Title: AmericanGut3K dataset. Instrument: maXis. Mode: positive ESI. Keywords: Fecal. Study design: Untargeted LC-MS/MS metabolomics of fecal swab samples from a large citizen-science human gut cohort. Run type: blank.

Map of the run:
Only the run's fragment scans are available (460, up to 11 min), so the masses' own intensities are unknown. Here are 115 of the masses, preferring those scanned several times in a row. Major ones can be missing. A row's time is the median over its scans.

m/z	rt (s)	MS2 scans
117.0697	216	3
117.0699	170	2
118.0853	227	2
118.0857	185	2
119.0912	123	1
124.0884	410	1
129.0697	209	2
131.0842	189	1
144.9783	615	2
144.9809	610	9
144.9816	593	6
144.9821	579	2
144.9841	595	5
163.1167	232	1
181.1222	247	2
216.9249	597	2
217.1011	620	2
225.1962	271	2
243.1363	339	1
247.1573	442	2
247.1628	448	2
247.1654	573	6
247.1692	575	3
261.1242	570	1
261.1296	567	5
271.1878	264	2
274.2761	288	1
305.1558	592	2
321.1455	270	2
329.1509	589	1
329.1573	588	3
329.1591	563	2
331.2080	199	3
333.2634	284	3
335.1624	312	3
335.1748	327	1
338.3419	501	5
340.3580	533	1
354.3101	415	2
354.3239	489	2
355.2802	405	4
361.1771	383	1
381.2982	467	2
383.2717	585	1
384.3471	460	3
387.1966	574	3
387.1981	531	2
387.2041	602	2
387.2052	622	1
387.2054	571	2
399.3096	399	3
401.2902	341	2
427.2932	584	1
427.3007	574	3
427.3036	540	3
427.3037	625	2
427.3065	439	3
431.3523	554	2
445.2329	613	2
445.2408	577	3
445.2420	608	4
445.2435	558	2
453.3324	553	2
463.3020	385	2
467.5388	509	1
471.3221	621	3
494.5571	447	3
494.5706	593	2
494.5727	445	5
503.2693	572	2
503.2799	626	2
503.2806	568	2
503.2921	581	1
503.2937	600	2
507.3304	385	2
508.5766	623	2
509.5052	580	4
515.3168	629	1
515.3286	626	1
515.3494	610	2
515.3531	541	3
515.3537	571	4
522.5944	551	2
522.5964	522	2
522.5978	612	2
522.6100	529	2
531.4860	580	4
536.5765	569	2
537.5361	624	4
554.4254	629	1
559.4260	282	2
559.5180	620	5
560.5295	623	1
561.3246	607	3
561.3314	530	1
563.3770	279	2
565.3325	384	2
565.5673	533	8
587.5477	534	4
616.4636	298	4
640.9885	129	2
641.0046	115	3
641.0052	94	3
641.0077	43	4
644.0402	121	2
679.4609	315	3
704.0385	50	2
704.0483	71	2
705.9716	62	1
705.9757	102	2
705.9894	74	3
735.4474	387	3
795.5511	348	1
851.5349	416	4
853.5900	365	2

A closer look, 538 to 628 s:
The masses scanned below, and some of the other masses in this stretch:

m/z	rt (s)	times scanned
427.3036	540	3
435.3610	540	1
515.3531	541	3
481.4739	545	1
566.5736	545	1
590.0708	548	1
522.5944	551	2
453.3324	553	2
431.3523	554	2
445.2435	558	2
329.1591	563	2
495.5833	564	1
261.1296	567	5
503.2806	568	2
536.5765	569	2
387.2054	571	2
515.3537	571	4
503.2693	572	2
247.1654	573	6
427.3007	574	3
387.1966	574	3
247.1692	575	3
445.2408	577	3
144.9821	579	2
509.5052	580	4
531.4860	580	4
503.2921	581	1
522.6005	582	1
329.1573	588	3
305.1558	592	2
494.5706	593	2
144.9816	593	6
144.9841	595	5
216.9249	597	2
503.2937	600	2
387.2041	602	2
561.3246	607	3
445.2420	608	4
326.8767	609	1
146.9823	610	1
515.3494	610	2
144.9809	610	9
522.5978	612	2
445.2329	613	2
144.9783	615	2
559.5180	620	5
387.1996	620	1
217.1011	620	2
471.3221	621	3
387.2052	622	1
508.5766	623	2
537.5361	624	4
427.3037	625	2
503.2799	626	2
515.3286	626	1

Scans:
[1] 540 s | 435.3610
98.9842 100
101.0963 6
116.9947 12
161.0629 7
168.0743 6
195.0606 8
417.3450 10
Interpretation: Peaks explained: 101.0963 C6H13O+, 98.9842 H4O4P+. [M+H]+ of C24H51O4P; best candidate, uncertain: Tris(2-ethylhexyl)phosphate, CCCCC(CC)COP(=O)(OCC(CC)CCCC)OCC(CC)CCCC. Likely class: Organic phosphoric acids and derivatives.
Candidates for C24H51O4P [M+H]+, with the chance of each:
  Tris(2-ethylhexyl)phosphate, CCCCC(CC)COP(=O)(OCC(CC)CCCC)OCC(CC)CCCC, p=0.61
  didodecyl hydrogen phosphate, CCCCCCCCCCCCOP(=O)(O)OCCCCCCCCCCCC, p=0.04
  trioctyl phosphate, CCCCCCCCOP(=O)(OCCCCCCCC)OCCCCCCCC, p=0.04
  other, p=0.31

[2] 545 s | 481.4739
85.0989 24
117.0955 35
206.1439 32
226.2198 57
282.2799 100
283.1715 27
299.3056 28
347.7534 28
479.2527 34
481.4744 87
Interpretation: Tentative composition C30H61N2O2+. This scan alone may not settle the call.

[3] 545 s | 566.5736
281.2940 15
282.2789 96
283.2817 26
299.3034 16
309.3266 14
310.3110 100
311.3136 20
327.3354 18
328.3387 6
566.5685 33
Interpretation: Likely N-[2-(hexadecanoylamino)ethyl]octadecanamide, CCCCCCCCCCCCCCCCCC(=O)NCCNC(=O)CCCCCCCCCCCCCCC or a close isomer (C36H72N2O2, [M+H]+). Likely class: Fatty Acyls. The selected precursor is its M+1 isotope peak.

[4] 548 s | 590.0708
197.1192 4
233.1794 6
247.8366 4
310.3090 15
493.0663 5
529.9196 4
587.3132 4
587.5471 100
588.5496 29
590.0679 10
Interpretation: Reads as inorganic or metal-containing ion. This scan alone may not settle the call.

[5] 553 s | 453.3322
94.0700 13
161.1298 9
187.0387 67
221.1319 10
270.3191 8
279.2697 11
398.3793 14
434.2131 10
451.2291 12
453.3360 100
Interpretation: Tentative composition C23H50O6P+. This scan alone may not settle the call.

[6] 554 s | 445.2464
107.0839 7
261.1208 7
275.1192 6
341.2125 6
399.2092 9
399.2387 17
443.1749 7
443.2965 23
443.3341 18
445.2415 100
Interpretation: Losses from the precursor: CH2O2 to 399.2387. Formula: undetermined. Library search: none.

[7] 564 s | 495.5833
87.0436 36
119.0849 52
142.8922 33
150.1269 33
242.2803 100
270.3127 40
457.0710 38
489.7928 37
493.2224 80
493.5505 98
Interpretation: By mass alone: 150.1269 C10H16N+, 119.0849 C9H11+, 87.0436 C4H7O2+. Formula: undetermined. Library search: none.

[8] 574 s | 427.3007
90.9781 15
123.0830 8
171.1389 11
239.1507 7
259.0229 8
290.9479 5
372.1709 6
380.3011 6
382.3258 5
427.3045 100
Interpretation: Tentative composition C22H44NaO6+. This scan alone may not settle the call.

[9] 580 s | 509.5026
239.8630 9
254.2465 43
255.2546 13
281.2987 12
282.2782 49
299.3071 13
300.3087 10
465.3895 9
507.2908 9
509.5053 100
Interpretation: Tentative composition C32H65N2O2+. This scan alone may not settle the call.

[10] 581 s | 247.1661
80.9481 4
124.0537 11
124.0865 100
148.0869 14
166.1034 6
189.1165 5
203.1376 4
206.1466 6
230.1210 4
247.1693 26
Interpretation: Composition C11H23N2O4+; not identified further. This scan alone may not settle the call. Much of the strong signal is not assigned to this ion.

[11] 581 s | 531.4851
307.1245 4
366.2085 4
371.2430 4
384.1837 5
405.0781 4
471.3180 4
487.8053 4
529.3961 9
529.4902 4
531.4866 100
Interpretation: Tentative composition C32H64N2NaO2+. This ion alone may not settle the call.

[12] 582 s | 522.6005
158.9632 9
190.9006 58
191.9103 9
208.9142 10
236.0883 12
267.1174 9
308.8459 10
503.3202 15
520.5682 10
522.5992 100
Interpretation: Tentative composition C36H76N+. This scan alone may not settle the call. Much of the strong signal is not assigned to this ion.

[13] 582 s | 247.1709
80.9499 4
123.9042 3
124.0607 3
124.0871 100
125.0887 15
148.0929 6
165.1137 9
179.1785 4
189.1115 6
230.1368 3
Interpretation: Tentative composition C16H23O2+. This scan alone may not settle the call.

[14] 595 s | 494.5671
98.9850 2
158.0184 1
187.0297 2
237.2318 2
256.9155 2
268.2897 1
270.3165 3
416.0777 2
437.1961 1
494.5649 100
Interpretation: Tentative composition C34H72N+.

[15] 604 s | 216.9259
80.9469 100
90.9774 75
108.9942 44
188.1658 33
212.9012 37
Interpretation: Reads as inorganic or metal-containing ion. This scan alone may not settle the call.

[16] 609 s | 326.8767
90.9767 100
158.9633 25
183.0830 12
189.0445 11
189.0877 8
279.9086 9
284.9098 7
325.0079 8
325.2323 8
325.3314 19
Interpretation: Reads as salt cluster ion (C2H4O4Cl2F3Na3K+). This scan alone may not settle the call.

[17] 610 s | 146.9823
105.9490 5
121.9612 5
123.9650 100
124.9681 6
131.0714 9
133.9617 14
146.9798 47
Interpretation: Reads as inorganic or metal-containing ion.

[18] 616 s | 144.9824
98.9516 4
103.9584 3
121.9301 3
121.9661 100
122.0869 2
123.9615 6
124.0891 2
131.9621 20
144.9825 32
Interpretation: Reads as inorganic or metal-containing ion.

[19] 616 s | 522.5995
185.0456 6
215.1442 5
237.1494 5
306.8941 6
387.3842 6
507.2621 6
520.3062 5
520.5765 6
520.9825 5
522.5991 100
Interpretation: Tentative composition C36H76N+. This scan alone may not settle the call.

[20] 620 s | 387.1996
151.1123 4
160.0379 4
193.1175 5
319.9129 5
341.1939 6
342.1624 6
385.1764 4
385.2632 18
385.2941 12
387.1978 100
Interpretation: Losses from the precursor: CH2O2 to 341.1939. By mass alone: 151.1123 C10H15O+. Formula: undetermined. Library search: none.

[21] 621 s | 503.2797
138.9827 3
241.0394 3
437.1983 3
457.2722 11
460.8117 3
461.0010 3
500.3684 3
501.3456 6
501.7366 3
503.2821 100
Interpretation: Losses from the precursor: CH2O2 to 457.2722. Formula: undetermined. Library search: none.

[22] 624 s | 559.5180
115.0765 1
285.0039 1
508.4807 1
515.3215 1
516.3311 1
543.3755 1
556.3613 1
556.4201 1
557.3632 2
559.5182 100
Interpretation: Tentative composition C34H68N2NaO2+. This ion alone may not settle the call.

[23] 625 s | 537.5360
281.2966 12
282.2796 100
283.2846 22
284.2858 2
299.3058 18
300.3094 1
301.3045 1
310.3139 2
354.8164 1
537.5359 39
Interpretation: Assigned ions: 299.3058 C18H39N2O+, 282.2796 C18H36NO+. [M+H]+ of C34H68N2O2; a weak lead is N-[2-(hexadecanoylamino)ethyl]hexadecanamide, CCCCCCCCCCCCCCCC(=O)NCCNC(=O)CCCCCCCCCCCCCCC or something close to it. Likely class: Fatty Acyls.

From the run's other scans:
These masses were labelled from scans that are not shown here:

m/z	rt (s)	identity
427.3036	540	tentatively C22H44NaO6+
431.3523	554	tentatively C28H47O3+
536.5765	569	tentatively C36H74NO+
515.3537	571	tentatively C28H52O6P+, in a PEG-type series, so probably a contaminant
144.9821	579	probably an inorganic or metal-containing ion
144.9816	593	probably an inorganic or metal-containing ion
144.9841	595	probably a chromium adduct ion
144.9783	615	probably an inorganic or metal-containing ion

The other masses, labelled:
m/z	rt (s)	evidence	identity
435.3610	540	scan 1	tentatively Tris(2-ethylhexyl)phosphate, C24H51O4P [M+H]+, usually a lab contaminant
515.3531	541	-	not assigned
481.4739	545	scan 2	tentatively C30H61N2O2+
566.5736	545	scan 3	perhaps an isotope peak of C36H73N2O2+
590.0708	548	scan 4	probably an inorganic or metal-containing ion
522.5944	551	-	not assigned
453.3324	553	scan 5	tentatively C23H50O6P+
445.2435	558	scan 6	not assigned
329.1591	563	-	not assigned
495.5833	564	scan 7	not assigned
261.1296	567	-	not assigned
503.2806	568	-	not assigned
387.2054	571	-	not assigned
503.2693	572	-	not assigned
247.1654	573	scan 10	probably C11H23N2O4+ (the spectrum may be mixed)
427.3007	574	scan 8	tentatively C22H44NaO6+, in a PEG-type series, so probably a contaminant
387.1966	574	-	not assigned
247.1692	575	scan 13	tentatively C16H23O2+
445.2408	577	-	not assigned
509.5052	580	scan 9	tentatively C32H65N2O2+
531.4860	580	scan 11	tentatively C32H64N2NaO2+
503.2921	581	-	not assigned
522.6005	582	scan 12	tentatively C36H76N+ (the spectrum may be mixed)
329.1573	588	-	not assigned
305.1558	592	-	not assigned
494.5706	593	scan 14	tentatively C34H72N+
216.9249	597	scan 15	probably an inorganic or metal-containing ion
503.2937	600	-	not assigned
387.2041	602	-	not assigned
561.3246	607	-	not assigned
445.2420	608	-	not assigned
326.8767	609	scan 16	probably a salt cluster ion
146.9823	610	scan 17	probably an inorganic or metal-containing ion
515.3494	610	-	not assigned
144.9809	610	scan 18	probably an inorganic or metal-containing ion
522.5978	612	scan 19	tentatively C36H76N+
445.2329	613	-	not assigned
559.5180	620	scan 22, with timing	probably [M+Na]+ of the molecule that gives 537.5361 (tentatively N-[2-(hexadecanoylamino)ethyl]hexadecanamide or an isomer), usually a lab contaminant
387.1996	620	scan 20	not assigned
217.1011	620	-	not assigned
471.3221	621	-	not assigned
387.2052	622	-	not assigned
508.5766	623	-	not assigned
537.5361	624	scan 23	tentatively N-[2-(hexadecanoylamino)ethyl]hexadecanamide or an isomer, C34H68N2O2 [M+H]+, usually a lab contaminant
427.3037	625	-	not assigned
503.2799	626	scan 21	not assigned
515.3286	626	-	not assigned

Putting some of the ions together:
- At 624 s, 2 masses probably come from one molecule, tentatively N-[2-(hexadecanoylamino)ethyl]hexadecanamide or an isomer (C34H68N2O2), usually a lab contaminant: 537.5361 [M+H]+ and 559.5180 [M+Na]+.